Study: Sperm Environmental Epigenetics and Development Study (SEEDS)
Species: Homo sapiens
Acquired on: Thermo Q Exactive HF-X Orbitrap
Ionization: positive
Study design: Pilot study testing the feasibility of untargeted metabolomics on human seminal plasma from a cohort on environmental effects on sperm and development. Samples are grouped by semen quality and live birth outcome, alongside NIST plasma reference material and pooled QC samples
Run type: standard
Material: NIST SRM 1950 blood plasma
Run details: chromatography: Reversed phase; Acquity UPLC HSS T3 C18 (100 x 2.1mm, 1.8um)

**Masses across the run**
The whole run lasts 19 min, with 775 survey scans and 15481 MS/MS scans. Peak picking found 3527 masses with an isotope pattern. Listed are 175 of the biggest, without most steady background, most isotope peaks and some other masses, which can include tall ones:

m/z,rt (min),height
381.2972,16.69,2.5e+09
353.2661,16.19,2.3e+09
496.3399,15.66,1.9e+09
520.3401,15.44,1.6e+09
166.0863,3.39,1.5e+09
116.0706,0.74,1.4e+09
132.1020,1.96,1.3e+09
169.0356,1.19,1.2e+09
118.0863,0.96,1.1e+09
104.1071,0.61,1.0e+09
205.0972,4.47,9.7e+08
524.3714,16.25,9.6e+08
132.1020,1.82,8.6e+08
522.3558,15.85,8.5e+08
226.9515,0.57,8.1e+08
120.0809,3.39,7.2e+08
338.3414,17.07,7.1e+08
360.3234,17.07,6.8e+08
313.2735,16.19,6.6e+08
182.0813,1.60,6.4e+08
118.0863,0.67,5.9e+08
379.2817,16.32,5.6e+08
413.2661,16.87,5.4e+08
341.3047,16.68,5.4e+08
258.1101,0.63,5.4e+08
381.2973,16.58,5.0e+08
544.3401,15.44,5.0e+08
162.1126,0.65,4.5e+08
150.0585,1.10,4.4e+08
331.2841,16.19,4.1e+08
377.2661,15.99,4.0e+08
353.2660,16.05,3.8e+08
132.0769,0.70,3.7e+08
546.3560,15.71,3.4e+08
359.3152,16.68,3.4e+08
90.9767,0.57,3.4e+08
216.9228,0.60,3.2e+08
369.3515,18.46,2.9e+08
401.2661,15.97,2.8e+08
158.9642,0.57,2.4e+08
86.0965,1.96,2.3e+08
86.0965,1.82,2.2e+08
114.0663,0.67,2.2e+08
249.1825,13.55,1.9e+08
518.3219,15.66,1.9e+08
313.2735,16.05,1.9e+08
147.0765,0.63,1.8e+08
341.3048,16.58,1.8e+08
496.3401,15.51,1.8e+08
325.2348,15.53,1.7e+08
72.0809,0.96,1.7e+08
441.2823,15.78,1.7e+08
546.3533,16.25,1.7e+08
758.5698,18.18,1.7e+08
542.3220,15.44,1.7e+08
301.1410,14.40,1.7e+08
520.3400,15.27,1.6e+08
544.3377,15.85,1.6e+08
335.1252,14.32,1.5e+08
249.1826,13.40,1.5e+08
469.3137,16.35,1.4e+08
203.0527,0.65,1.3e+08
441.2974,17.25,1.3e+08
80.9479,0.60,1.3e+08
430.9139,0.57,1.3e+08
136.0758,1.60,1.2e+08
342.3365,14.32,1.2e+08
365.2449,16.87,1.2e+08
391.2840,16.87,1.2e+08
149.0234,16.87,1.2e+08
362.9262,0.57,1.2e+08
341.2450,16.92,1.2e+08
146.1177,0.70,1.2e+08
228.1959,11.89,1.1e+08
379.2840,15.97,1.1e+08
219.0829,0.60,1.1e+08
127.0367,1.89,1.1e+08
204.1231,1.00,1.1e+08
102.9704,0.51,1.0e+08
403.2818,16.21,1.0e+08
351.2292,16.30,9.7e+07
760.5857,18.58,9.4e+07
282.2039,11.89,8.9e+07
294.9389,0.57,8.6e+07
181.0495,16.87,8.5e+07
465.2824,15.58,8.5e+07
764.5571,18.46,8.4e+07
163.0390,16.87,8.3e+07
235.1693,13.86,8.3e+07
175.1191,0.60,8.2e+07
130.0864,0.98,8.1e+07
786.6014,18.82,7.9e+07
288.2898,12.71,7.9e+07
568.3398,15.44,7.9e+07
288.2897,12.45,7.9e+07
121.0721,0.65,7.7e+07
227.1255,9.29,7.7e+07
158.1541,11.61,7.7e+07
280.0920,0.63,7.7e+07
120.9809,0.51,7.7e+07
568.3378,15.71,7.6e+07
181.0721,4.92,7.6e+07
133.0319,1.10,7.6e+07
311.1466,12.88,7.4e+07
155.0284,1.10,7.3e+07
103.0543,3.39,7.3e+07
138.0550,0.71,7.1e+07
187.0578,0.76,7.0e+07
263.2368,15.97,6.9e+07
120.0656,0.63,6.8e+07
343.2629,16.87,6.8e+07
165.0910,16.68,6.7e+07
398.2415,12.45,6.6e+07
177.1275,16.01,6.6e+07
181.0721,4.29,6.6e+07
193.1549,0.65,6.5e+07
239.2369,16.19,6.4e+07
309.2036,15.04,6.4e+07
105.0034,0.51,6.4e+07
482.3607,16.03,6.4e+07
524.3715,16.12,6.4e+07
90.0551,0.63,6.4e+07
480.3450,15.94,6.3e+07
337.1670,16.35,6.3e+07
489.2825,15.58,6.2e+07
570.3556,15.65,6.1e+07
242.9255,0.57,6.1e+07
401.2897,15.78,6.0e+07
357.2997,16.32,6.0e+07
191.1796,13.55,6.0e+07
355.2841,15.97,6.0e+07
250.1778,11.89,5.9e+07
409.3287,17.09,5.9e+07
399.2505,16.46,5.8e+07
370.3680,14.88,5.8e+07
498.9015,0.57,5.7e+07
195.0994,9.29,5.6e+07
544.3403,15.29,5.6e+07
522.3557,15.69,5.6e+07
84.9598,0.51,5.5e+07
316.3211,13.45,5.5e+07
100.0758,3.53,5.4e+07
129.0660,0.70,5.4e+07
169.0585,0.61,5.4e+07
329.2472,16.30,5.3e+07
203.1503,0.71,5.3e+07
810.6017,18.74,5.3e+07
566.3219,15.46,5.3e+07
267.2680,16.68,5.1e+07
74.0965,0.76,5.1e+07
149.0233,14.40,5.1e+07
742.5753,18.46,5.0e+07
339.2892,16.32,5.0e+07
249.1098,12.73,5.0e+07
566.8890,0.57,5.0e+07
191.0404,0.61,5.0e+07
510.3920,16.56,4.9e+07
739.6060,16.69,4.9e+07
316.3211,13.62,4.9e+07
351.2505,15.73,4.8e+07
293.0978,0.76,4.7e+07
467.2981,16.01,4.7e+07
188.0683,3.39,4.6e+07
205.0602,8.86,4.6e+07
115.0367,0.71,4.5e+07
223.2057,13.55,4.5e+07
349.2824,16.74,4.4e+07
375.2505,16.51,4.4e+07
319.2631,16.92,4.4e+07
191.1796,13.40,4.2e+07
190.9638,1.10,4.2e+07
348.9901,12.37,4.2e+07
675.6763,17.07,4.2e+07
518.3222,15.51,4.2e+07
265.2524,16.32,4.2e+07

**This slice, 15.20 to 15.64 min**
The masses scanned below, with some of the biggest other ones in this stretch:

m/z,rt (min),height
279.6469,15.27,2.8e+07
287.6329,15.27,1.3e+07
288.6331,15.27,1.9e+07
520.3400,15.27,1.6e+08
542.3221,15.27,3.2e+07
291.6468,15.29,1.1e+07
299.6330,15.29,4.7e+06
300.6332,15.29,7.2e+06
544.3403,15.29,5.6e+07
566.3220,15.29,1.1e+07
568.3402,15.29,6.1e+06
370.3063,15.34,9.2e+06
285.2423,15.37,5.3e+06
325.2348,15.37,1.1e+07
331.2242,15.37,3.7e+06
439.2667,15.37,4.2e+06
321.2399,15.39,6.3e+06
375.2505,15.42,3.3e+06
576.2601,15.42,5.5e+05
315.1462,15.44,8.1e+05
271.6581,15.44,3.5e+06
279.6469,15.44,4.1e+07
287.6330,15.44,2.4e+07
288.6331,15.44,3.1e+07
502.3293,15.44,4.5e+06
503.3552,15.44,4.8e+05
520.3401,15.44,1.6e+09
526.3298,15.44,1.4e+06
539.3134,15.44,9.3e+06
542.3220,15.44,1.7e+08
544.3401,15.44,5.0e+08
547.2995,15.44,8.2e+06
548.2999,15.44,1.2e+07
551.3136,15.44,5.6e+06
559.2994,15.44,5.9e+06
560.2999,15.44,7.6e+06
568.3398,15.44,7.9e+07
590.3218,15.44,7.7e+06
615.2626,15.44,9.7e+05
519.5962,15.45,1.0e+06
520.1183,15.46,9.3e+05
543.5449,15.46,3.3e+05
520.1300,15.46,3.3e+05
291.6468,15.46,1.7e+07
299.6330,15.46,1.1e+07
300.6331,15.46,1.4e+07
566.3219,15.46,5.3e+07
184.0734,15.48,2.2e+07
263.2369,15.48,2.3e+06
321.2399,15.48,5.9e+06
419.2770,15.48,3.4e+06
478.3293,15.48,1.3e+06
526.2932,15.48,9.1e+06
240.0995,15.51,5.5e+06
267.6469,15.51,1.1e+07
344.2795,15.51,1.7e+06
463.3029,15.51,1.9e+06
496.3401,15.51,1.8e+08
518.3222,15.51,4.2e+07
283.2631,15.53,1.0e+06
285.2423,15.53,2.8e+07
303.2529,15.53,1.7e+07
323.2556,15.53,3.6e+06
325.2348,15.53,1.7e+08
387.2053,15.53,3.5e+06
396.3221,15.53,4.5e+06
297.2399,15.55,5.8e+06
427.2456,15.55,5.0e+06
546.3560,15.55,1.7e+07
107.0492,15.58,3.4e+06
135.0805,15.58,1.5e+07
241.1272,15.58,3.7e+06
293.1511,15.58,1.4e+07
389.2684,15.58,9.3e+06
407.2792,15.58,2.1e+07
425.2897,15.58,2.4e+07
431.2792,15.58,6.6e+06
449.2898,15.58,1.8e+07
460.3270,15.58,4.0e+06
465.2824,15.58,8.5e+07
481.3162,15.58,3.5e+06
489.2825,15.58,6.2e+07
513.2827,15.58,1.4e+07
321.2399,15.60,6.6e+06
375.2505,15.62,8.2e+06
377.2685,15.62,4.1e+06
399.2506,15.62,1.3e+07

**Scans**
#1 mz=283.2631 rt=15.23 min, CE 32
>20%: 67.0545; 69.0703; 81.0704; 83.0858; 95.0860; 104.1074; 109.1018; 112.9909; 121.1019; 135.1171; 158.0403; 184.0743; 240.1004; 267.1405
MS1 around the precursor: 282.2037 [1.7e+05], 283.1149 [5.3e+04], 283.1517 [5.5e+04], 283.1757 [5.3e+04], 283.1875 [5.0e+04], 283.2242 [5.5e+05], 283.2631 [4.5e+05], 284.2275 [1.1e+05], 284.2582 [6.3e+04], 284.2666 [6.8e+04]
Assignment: Fragments with one fitting formula: 109.1018 C8H13+, 95.0860 C7H11+, 83.0858 C6H11+, 81.0704 C6H9+, 69.0703 C5H9+, 67.0545 C5H7+. The spectrum may be mixed.

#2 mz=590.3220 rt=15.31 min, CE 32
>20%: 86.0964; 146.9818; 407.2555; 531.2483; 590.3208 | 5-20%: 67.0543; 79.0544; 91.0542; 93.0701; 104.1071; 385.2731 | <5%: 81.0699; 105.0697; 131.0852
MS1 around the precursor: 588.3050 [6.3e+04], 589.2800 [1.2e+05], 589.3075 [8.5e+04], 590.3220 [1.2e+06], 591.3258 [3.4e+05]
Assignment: A weak lead: LPC 22:6, C30H50NO7P, [M+Na]+.
Peak formulas, by exact mass:
- 67.0543 C5H7+
- 79.0544 C6H7+
- 81.0699 C6H9+
- 86.0964 C5H12N+
- 91.0542 C7H7+
- 93.0701 C7H9+
- 104.1071 C5H14NO+
- 105.0697 C8H9+
- 131.0852 C10H11+
- 146.9818 C2H5NaO4P+
- 531.2483 C27H41NaO7P+ loss of C3H9N
- 590.3208 C30H50NNaO7P+ (precursor)

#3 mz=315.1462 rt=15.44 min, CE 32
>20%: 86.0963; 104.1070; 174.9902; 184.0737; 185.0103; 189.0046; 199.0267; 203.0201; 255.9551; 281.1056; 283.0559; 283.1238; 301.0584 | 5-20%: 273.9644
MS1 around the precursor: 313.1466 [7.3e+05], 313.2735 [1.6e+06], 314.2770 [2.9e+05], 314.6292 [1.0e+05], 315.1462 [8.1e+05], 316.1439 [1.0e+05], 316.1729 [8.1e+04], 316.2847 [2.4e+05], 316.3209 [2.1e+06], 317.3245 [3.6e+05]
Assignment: Fragments with one fitting formula: 104.1070 C5H14NO+, 86.0963 C5H12N+.

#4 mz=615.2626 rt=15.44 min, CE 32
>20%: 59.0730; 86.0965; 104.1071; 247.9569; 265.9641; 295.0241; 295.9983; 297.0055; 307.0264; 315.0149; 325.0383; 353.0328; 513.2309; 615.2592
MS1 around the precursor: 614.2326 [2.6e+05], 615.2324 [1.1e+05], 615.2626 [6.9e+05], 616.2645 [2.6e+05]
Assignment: Fragments with one fitting formula: 104.1071 C5H14NO+, 86.0965 C5H12N+.

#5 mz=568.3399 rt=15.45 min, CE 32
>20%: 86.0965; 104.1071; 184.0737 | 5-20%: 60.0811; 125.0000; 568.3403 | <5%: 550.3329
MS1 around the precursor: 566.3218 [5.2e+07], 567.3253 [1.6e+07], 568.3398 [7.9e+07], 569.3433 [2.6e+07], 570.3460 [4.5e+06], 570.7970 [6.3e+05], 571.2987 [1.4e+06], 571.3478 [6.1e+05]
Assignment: Elutes with scan 2, and together they fit one molecule, C30H50NO7P, as [M+Na]+ there and [M+H]+ here. lysophosphatidylcholine; LPC 22:6; C30H50NO7P; [M+H]+.
Peak formulas, by exact mass:
- 60.0811 C3H10N+
- 86.0965 C5H12N+
- 104.1071 C5H14NO+
- 125.0000 C2H6O4P+
- 184.0737 C5H15NO4P+
- 568.3403 C30H51NO7P+ (precursor)

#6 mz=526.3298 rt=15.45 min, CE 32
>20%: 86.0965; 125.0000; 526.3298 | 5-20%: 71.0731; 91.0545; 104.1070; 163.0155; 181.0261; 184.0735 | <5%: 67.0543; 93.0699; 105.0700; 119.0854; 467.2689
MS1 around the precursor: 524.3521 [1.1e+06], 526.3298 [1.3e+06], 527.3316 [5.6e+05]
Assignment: A weak lead: LPC 20:4, C28H50NO7P, [M+H-H2O]+. Another ion of the same compound would help confirm this.
Peak formulas, by exact mass:
- 67.0543 C5H7+
- 86.0965 C5H12N+
- 91.0545 C7H7+
- 93.0699 C7H9+
- 104.1070 C5H14NO+
- 105.0700 C8H9+
- 119.0854 C9H11+
- 125.0000 C2H6O4P+
- 163.0155 C5H8O4P+
- 181.0261 C5H10O5P+
- 184.0735 C5H15NO4P+
- 526.3298 C28H49NO6P+ (precursor)

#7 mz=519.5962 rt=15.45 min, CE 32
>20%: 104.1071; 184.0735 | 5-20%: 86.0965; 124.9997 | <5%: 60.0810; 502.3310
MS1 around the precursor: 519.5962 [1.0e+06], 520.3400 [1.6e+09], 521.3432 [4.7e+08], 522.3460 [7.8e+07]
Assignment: Fragments with one fitting formula: 104.1071 C5H14NO+, 86.0965 C5H12N+. The spectrum may be mixed.

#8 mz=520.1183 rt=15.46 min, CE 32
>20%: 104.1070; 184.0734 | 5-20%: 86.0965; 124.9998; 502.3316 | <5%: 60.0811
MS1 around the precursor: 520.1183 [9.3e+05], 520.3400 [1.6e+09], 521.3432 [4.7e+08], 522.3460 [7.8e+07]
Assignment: Fragments with one fitting formula: 104.1070 C5H14NO+, 86.0965 C5H12N+. The spectrum may be mixed.

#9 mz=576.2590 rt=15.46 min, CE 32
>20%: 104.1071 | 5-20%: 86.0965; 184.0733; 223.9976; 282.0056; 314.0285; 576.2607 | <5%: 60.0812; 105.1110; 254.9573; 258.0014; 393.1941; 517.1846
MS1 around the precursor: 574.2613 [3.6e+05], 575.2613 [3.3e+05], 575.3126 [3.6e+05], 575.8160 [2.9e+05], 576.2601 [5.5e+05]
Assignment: Fragments with one fitting formula: 104.1071 C5H14NO+, 86.0965 C5H12N+.

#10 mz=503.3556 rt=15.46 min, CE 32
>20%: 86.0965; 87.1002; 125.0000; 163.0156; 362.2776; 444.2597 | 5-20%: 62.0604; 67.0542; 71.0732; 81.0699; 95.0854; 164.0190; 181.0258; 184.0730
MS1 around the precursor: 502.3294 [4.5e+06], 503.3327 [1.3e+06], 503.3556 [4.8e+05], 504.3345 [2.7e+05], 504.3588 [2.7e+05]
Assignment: Fragments with one fitting formula: 95.0854 C7H11+, 86.0965 C5H12N+, 81.0699 C6H9+, 67.0542 C5H7+, 62.0604 C2H8NO+. The spectrum may be mixed.

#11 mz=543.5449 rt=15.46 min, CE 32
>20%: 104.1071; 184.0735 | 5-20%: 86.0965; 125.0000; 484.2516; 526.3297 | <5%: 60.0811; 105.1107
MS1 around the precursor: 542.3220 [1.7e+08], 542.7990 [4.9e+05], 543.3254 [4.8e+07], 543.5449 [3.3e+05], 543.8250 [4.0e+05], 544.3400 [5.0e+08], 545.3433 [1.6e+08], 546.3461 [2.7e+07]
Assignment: Fragments with one fitting formula: 104.1071 C5H14NO+, 86.0965 C5H12N+. The spectrum may be mixed.

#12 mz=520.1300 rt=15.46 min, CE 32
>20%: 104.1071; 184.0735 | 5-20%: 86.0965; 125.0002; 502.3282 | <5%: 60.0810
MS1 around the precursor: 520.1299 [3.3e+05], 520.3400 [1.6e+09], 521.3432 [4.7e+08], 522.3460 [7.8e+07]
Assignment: Fragments with one fitting formula: 104.1071 C5H14NO+, 86.0965 C5H12N+. The spectrum may be mixed.

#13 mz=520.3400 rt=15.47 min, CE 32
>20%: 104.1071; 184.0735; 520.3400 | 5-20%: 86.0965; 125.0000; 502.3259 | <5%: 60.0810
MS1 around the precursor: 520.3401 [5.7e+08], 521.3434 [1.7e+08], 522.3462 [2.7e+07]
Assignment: [M+H]+ of LPC 18:2, C26H50NO7P (rule-based lipid annotation).
Peak formulas, by exact mass:
- 60.0810 C3H10N+
- 86.0965 C5H12N+
- 104.1071 C5H14NO+
- 125.0000 C2H6O4P+
- 184.0735 C5H15NO4P+
- 520.3400 C26H51NO7P+ (precursor)

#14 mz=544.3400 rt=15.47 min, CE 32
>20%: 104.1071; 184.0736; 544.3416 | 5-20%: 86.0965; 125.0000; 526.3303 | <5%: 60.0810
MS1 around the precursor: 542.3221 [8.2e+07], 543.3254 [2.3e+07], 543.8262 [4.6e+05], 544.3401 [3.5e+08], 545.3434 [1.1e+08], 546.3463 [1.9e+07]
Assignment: Elutes with scan 6, and together they fit one molecule, C28H50NO7P, as [M+H-H2O]+ there and [M+H]+ here. Level 3: LPC 20:4 | C28H50NO7P | [M+H]+.
Peak formulas, by exact mass:
- 60.0810 C3H10N+
- 86.0965 C5H12N+
- 104.1071 C5H14NO+
- 125.0000 C2H6O4P+
- 184.0736 C5H15NO4P+
- 526.3303 C28H49NO6P+ loss of H2O
- 544.3416 C28H51NO7P+ (precursor)

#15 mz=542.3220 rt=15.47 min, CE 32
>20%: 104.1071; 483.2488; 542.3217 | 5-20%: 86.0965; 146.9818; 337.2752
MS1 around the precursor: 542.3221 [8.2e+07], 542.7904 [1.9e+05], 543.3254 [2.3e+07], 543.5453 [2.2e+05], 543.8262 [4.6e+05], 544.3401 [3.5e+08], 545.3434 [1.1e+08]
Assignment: Appears at about the same time as scan 13, and together they fit one molecule, C26H50NO7P, as [M+H]+ there and [M+Na]+ here. That would make the ion C26H50NNaO7P+.
Peak formulas, by exact mass:
- 86.0965 C5H12N+
- 104.1071 C5H14NO+
- 146.9818 C2H5NaO4P+
- 337.2752 C21H37O3+
- 483.2488 C23H41NaO7P+ loss of C3H9N
- 542.3217 C26H50NNaO7P+ (precursor)

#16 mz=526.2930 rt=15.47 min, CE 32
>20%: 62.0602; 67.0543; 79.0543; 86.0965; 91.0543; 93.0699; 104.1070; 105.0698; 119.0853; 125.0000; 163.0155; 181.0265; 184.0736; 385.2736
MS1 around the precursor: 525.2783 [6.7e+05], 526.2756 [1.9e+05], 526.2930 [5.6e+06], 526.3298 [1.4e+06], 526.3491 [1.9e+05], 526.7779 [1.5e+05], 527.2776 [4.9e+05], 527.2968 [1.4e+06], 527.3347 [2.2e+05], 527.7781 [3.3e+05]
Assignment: Ion formula C27H45NO7P+; adduct and structure open. Class: Glycerophospholipids.
Peak formulas, by exact mass:
- 62.0602 C2H8NO+
- 67.0543 C5H7+
- 79.0543 C6H7+
- 86.0965 C5H12N+
- 91.0543 C7H7+
- 93.0699 C7H9+
- 104.1070 C5H14NO+
- 105.0698 C8H9+
- 119.0853 C9H11+
- 125.0000 C2H6O4P+
- 163.0155 C5H8O4P+
- 181.0265 C5H10O5P+
- 184.0736 C5H15NO4P+
- 385.2736 C25H37O3+ loss of C2H8NO4P

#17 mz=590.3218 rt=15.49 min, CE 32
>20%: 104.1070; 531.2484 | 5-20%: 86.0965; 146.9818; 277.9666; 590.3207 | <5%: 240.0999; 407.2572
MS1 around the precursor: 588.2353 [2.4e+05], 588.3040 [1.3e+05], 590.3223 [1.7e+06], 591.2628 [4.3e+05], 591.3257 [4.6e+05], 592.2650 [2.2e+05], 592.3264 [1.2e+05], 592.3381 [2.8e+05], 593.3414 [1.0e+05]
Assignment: Appears at about the same time as scan 5, and the two masses fit one molecule, C30H50NO7P, as [M+H]+ there and [M+Na]+ here. A weak lead: LPC 22:6, C30H50NO7P, [M+Na]+.
Peak formulas, by exact mass:
- 86.0965 C5H12N+
- 104.1070 C5H14NO+
- 146.9818 C2H5NaO4P+
- 531.2484 C27H41NaO7P+ loss of C3H9N
- 590.3207 C30H50NNaO7P+ (precursor)

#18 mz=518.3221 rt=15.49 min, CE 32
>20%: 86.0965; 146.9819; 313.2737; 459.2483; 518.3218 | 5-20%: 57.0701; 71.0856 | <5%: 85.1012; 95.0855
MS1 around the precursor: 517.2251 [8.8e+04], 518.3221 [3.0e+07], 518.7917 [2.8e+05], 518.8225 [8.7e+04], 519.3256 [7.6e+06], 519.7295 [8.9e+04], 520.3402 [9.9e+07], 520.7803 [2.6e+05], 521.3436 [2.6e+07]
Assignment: Probably LPC 16:0, C24H50NO7P, as [M+Na]+.
Peak formulas, by exact mass:
- 57.0701 C4H9+
- 71.0856 C5H11+
- 85.1012 C6H13+
- 86.0965 C5H12N+
- 95.0855 C7H11+
- 146.9819 C2H5NaO4P+
- 313.2737 C19H37O3+
- 459.2483 C21H41NaO7P+ loss of C3H9N
- 518.3218 C24H50NNaO7P+ (precursor)

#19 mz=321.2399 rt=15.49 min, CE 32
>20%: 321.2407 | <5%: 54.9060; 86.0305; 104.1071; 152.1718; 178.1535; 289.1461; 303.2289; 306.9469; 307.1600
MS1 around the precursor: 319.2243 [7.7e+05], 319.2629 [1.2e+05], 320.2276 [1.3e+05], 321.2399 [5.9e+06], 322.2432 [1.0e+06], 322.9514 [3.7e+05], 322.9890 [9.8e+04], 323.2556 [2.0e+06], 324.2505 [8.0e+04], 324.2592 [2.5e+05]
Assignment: Ion formula probably C18H34NaO3+. A better scan would help confirm this.

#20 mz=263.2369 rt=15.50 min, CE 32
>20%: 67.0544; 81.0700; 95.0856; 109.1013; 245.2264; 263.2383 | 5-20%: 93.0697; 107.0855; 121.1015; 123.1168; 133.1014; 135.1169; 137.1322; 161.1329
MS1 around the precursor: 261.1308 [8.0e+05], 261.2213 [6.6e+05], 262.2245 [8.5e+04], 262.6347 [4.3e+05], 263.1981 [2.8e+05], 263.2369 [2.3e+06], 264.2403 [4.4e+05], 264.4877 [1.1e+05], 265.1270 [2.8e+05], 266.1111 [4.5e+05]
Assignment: Ion formula C18H31O+; adduct and structure open.
Peak formulas, by exact mass:
- 67.0544 C5H7+ loss of C13H24O
- 81.0700 C6H9+ loss of C12H22O
- 93.0697 C7H9+ loss of C11H22O
- 95.0856 C7H11+ loss of C11H20O
- 107.0855 C8H11+ loss of C10H20O
- 109.1013 C8H13+ loss of C10H18O
- 121.1015 C9H13+ loss of C9H18O
- 123.1168 C9H15+ loss of C9H16O
- 133.1014 C10H13+ loss of C8H18O
- 135.1169 C10H15+ loss of C8H16O
- 137.1322 C10H17+ loss of C8H14O
- 161.1329 C12H17+ loss of C6H14O
- 245.2264 C18H29+ loss of H2O
- 263.2383 C18H31O+ (precursor)

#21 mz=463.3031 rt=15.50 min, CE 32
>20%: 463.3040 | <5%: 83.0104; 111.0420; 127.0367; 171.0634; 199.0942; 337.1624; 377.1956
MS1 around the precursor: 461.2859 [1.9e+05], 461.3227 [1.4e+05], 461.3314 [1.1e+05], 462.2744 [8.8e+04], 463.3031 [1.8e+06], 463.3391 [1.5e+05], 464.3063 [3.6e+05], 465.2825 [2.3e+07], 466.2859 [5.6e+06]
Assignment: Likely formula C25H44O6 ([M+Na]+, ion C25H44NaO6+).
Chance of each structure for C25H44O6 [M+Na]+:
- CCCCCCC(C)(C)c1ccc(OCCOCCOCCOCCOCCO)cc1, p=0.23
- CCC(C)(C)CC(C)(C)c1ccc(OCCOCCOCCOCCOCCO)cc1 (in silico), p=0.03
- not listed, p=0.74
Peak formulas, by exact mass:
- 83.0104 C2H4NaO2+
- 111.0420 C4H8NaO2+
- 127.0367 C4H8NaO3+
- 171.0634 C6H12NaO4+
- 199.0942 C8H16NaO4+
- 337.1624 C16H26NaO6+ loss of C9H18
- 463.3040 C25H44NaO6+ (precursor)

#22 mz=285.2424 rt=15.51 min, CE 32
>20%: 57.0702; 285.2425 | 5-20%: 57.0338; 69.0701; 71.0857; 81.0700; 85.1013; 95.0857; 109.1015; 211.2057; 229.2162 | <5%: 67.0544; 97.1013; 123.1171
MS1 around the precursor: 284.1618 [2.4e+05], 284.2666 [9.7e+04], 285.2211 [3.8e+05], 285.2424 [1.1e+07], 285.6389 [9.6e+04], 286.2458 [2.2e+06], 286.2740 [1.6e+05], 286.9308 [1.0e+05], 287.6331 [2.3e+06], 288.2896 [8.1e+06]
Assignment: Ion formula C17H33O3+; adduct and structure open. Class: Glycerolipids.
Peak formulas, by exact mass:
- 57.0338 C3H5O+
- 57.0702 C4H9+
- 67.0544 C5H7+
- 69.0701 C5H9+
- 71.0857 C5H11+
- 81.0700 C6H9+
- 85.1013 C6H13+
- 95.0857 C7H11+ loss of C10H22O3
- 97.1013 C7H13+ loss of C10H20O3
- 109.1015 C8H13+ loss of C9H20O3
- 123.1171 C9H15+ loss of C8H18O3
- 211.2057 C14H27O+ loss of C3H6O2
- 229.2162 C14H29O2+ loss of C3H4O
- 285.2425 C17H33O3+ (precursor)

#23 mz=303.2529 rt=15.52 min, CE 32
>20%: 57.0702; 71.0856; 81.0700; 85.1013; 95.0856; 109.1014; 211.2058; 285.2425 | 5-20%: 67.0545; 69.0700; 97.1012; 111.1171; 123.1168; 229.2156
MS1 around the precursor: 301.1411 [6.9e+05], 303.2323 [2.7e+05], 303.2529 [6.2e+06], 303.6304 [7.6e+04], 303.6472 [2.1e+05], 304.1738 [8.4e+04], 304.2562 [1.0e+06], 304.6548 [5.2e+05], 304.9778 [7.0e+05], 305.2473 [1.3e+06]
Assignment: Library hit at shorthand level: MG 14:0 | C17H34O4 | [M+H]+. Branching and the place of the chain on the backbone are not determined.
Peak formulas, by exact mass:
- 57.0702 C4H9+
- 67.0545 C5H7+
- 69.0700 C5H9+
- 71.0856 C5H11+
- 81.0700 C6H9+
- 85.1013 C6H13+
- 95.0856 C7H11+
- 97.1012 C7H13+
- 109.1014 C8H13+
- 111.1171 C8H15+ loss of C9H20O4
- 123.1168 C9H15+
- 211.2058 C14H27O+ loss of C3H8O3
- 229.2156 C14H29O2+ loss of C3H6O2
- 285.2425 C17H33O3+ loss of H2O

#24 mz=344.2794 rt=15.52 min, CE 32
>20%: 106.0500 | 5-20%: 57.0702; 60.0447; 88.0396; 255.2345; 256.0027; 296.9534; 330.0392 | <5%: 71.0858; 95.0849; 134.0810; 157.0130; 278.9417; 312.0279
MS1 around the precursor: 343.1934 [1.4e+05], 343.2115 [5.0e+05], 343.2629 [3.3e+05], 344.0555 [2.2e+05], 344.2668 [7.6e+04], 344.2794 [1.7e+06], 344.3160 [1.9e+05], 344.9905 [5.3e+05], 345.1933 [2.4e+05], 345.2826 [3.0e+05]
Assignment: Ion formula C19H38NO4+; adduct and structure open.
Peak formulas, by exact mass:
- 57.0702 C4H9+
- 60.0447 C2H6NO+
- 71.0858 C5H11+
- 88.0396 C3H6NO2+
- 106.0500 C3H8NO3+

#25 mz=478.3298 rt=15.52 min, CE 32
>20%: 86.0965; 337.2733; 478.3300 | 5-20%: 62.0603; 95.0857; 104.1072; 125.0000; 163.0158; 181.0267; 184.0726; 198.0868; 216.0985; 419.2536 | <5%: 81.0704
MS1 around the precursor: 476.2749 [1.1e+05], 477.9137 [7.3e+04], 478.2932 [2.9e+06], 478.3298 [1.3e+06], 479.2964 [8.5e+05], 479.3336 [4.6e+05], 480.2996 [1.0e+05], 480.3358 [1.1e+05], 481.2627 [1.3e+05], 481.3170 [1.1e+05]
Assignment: Probably LPC 16:0, C24H50NO7P, as [M+H-H2O]+. The spectrum may be mixed.
Peak formulas, by exact mass:
- 62.0603 C2H8NO+
- 81.0704 C6H9+
- 86.0965 C5H12N+
- 95.0857 C7H11+
- 104.1072 C5H14NO+
- 125.0000 C2H6O4P+
- 163.0158 C5H8O4P+
- 181.0267 C5H10O5P+
- 184.0726 C5H15NO4P+
- 337.2733 C21H37O3+
- 478.3300 C24H49NO6P+ (precursor)

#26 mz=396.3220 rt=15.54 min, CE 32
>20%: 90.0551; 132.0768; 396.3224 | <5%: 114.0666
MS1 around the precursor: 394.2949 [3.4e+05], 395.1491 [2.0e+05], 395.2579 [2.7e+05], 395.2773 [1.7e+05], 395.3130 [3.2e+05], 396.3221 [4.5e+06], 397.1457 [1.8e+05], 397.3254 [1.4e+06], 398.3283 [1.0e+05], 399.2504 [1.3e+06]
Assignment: Likely formula C22H41N3O3 ([M+H]+, ion C22H42N3O3+). Class: Carboxylic acids and derivatives.
Peak formulas, by exact mass:
- 90.0551 C3H8NO2+
- 132.0768 C4H10N3O2+
- 396.3224 C22H42N3O3+ (precursor)

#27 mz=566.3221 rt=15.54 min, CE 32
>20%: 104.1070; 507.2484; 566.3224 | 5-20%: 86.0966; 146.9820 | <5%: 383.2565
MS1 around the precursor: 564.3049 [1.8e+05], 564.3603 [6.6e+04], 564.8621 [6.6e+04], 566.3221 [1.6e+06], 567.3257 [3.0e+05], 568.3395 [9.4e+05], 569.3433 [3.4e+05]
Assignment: Appears at about the same time as scan 14, and together they fit one molecule, C28H50NO7P, as [M+H]+ there and [M+Na]+ here. A weak lead: LPC 20:4, C28H50NO7P, [M+Na]+.
Peak formulas, by exact mass:
- 86.0966 C5H12N+
- 104.1070 C5H14NO+
- 146.9820 C2H5NaO4P+
- 507.2484 C25H41NaO7P+ loss of C3H9N
- 566.3224 C28H50NNaO7P+ (precursor)

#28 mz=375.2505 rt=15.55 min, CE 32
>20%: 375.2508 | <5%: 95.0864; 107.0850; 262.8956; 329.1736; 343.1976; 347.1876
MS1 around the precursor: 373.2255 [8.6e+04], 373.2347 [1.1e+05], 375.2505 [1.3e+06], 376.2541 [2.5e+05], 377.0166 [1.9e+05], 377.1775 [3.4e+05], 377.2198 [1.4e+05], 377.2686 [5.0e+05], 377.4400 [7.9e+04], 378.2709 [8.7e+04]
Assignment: Ion formula C21H36NaO4+; adduct and structure open. Another ion of the same compound would help confirm this.

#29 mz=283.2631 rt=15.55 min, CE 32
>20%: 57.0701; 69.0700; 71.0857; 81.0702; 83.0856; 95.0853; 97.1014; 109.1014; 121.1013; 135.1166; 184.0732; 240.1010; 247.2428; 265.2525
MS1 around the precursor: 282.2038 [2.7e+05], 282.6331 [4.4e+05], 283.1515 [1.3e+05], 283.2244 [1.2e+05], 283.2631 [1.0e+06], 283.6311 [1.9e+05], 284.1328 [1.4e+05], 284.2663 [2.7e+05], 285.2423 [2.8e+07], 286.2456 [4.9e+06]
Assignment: Neutral losses: H2O to 265.2525, 2 H2O to 247.2428. Fragments with one fitting formula: 109.1014 C8H13+, 97.1014 C7H13+, 95.0853 C7H11+, 83.0856 C6H11+, 81.0702 C6H9+, 71.0857 C5H11+, 69.0700 C5H9+, 57.0701 C4H9+. The spectrum may be mixed.

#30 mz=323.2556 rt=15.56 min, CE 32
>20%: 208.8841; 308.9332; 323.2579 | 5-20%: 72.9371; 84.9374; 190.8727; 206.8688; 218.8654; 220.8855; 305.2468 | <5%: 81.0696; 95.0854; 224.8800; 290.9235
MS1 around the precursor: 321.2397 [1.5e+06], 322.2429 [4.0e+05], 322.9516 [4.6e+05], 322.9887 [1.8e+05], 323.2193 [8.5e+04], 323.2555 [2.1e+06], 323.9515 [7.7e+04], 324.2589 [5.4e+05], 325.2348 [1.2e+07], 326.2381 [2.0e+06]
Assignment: Fragments with one fitting formula: 95.0854 C7H11+, 81.0696 C6H9+.

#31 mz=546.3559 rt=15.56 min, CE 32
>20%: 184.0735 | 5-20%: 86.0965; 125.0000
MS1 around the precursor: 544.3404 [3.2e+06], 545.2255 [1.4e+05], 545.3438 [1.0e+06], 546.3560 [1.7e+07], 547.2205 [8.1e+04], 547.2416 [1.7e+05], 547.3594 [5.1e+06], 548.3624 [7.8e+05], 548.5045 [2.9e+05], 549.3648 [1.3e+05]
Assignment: Ion formula C28H53NO7P+; adduct and structure open.
Peak formulas, by exact mass:
- 86.0965 C5H12N+
- 125.0000 C2H6O4P+
- 184.0735 C5H15NO4P+

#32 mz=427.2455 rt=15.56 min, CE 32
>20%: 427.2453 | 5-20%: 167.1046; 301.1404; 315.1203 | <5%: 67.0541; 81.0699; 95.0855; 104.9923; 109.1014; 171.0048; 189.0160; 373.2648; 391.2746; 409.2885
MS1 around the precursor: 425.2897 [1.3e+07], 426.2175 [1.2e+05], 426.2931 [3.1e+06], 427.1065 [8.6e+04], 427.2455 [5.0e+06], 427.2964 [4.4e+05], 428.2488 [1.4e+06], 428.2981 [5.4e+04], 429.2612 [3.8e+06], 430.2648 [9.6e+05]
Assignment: Likely formula C24H36O5 ([M+Na]+, ion C24H36NaO5+).
Chance of each structure for C24H36O5 [M+Na]+:
- CCCCC(CC)COC(=O)c1ccccc1C(=O)OCC(CC)CCC(C)=O (in silico), p=0.08
- 2-O-octanoyl 1-O-octyl benzene-1,2-dicarboxylate, CCCCCCCCOC(=O)c1ccccc1C(=O)OC(=O)CCCCCCC, p=0.05
- not listed, p=0.87
Peak formulas, by exact mass:
- 67.0541 C5H7+
- 81.0699 C6H9+
- 95.0855 C7H11+
- 109.1014 C8H13+
- 167.1046 C8H16NaO2+
- 189.0160 C8H6NaO4+
- 301.1404 C16H22NaO4+ loss of C8H14O
- 315.1203 C16H20NaO5+ loss of C8H16
- 427.2453 C24H36NaO5+ (precursor)

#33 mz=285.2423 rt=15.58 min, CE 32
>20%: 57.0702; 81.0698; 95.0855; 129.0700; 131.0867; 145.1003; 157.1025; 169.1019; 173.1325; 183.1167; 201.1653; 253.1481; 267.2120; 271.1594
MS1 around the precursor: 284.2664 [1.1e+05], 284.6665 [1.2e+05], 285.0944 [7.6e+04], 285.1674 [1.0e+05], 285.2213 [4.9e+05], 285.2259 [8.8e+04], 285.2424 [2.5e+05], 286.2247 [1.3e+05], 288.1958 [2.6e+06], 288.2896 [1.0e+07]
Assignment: Elutes with scan 23, and together they fit one molecule, C17H34O4, as [M+H]+ there and [M+H-H2O]+ here. So this ion is probably C17H33O3+.

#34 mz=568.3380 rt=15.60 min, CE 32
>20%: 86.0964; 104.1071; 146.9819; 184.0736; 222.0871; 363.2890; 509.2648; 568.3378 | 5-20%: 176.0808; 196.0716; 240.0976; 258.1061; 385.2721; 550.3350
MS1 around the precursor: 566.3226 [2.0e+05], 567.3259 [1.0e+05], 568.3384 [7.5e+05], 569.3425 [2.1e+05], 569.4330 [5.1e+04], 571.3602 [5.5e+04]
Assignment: This mass peaks at the same time as that of scan 2, and together they fit one molecule, C30H50NO7P, as [M+Na]+ there and [M+H]+ here. Going by this scan only: Probably LPC 20:3, C28H52NO7P, as [M+Na]+.
Peak formulas, by exact mass:
- 86.0964 C5H12N+
- 104.1071 C5H14NO+
- 146.9819 C2H5NaO4P+
- 222.0871 C6H18NNaO4P+
- 363.2890 C23H39O3+
- 509.2648 C25H43NaO7P+ loss of C3H9N
- 568.3378 C28H52NNaO7P+ (precursor)

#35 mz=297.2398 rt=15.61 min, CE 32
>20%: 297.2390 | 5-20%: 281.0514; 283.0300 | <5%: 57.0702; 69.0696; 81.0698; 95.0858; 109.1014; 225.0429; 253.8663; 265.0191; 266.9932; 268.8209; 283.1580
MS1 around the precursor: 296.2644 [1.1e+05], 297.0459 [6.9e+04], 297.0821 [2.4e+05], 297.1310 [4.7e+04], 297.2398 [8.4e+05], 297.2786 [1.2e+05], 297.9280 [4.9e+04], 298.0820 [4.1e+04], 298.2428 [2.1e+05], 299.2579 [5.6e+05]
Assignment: Ion formula probably C16H34NaO3+. Another ion of the same compound would help confirm this.

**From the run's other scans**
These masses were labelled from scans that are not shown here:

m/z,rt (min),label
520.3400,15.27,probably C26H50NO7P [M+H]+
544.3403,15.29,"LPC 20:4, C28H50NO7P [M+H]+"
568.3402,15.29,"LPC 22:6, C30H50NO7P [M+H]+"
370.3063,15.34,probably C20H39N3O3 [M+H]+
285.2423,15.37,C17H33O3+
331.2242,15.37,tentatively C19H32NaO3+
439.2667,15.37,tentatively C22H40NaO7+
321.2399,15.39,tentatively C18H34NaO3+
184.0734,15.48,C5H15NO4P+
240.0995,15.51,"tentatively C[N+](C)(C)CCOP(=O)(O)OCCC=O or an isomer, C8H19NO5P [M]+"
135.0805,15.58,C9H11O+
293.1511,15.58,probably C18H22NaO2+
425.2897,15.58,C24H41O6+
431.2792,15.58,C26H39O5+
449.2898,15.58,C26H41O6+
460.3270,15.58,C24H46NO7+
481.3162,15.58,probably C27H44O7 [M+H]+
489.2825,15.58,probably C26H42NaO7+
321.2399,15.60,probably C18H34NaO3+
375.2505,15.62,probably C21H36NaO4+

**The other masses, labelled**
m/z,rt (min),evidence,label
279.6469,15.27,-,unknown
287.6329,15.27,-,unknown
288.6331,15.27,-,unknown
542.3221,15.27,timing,probably [M+Na]+ of the molecule that gives 520.3400 (C26H50NO7P)
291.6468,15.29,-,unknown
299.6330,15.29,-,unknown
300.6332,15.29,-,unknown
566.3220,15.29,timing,probably [M+Na]+ of the molecule that gives 544.3403 (LPC 20:4)
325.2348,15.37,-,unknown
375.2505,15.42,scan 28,probably C21H36NaO4+
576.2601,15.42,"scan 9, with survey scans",probably an isotope peak of 574.2606
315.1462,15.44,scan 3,unknown
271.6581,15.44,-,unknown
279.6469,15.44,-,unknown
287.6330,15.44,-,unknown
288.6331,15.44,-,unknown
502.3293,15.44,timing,probably [M+H-H2O]+ of the molecule that gives 520.3401 (LPC 18:2)
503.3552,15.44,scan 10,unknown
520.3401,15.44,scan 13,"LPC 18:2, C26H50NO7P [M+H]+"
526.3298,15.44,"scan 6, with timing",probably [M+H-H2O]+ of the molecule that gives 544.3401 (LPC 20:4)
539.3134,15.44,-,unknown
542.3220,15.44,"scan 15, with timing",probably [M+Na]+ of the molecule that gives 520.3401 (LPC 18:2)
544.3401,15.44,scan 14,"LPC 20:4, C28H50NO7P [M+H]+"
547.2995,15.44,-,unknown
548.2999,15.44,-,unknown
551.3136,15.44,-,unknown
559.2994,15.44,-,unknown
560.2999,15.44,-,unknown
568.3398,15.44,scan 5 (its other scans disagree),"LPC 22:6, C30H50NO7P [M+H]+"
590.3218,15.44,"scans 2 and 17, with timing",probably [M+Na]+ of the molecule that gives 568.3398 (LPC 22:6)
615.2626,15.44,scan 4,unknown
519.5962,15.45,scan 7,unknown
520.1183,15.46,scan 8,unknown
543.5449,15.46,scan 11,unknown
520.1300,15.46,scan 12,unknown
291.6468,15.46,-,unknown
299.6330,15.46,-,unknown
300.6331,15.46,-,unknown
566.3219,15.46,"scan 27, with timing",probably [M+Na]+ of the molecule that gives 544.3401 (LPC 20:4)
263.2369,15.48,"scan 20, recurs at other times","C18H31O+ (perhaps background, or a peak's tail)"
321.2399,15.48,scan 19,tentatively C18H34NaO3+
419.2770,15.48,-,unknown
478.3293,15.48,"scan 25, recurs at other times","likely LPC 16:0, C24H50NO7P [M+H-H2O]+ (the spectrum may be mixed) (perhaps background, or a peak's tail)"
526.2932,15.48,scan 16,C27H45NO7P+
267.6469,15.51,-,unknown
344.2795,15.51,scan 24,C19H38NO4+
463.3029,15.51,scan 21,probably C25H44O6 [M+Na]+
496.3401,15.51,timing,probably [M+H]+ of the molecule that gives 518.3222 (likely LPC 16:0)
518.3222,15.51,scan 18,"likely LPC 16:0, C24H50NO7P [M+Na]+"
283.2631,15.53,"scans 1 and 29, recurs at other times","unknown (perhaps background, or a peak's tail)"
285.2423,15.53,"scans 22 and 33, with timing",probably [M+H-H2O]+ of the molecule that gives 303.2529 (putatively MG 14:0)
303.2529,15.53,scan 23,"putatively MG 14:0, C17H34O4 [M+H]+"
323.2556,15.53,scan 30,unknown
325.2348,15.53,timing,probably [M+Na]+ of the molecule that gives 303.2529 (putatively MG 14:0)
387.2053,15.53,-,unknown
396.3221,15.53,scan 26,probably C22H41N3O3 [M+H]+
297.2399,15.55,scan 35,tentatively C16H34NaO3+
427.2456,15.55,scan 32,probably C24H36O5 [M+Na]+
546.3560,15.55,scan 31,C28H53NO7P+
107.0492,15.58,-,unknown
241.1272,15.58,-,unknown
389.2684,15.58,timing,probably [M+H-2H2O]+ of the molecule that gives 425.2897 (C24H40O6)
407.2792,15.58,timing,probably [M+H-H2O]+ of the molecule that gives 425.2897 (C24H40O6)
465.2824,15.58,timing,probably [M+Na]+ of the molecule that gives 460.3270 (C24H42O7)
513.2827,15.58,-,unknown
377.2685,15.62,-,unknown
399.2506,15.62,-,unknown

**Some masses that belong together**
- At 15.27 min, 2 masses probably come from one molecule, C26H50NO7P: 520.3400 [M+H]+ and 542.3221 [M+Na]+.
- At 15.29 min, 2 masses probably come from one molecule, LPC 20:4 (C28H50NO7P): 544.3403 [M+H]+ and 566.3220 [M+Na]+.
- At 15.44 min, 3 masses probably come from one molecule, LPC 18:2 (C26H50NO7P): 520.3401 [M+H]+, 542.3220 [M+Na]+ and 502.3293 [M+H-H2O]+.
- At 15.44 min, 3 masses probably come from one molecule, LPC 20:4 (C28H50NO7P): 544.3401 [M+H]+, 566.3219 [M+Na]+ and 526.3298 [M+H-H2O]+.
- At 15.44 min, 2 masses probably come from one molecule, LPC 22:6 (C30H50NO7P): 568.3398 [M+H]+ and 590.3218 [M+Na]+.
- At 15.51 min, 2 masses probably come from one molecule, likely LPC 16:0 (C24H50NO7P): 518.3222 [M+Na]+ and 496.3401 [M+H]+.
- At 15.53 min, 3 masses probably come from one molecule, putatively MG 14:0 (C17H34O4): 303.2529 [M+H]+, 325.2348 [M+Na]+ and 285.2423 [M+H-H2O]+.
- At 15.58 min, 3 masses probably come from one molecule, C24H40O6: 425.2897 [M+H]+, 407.2792 [M+H-H2O]+ and 389.2684 [M+H-2H2O]+.
- At 15.58 min, 2 masses probably come from one molecule, C24H42O7: 460.3270 [M+NH4]+ and 465.2824 [M+Na]+.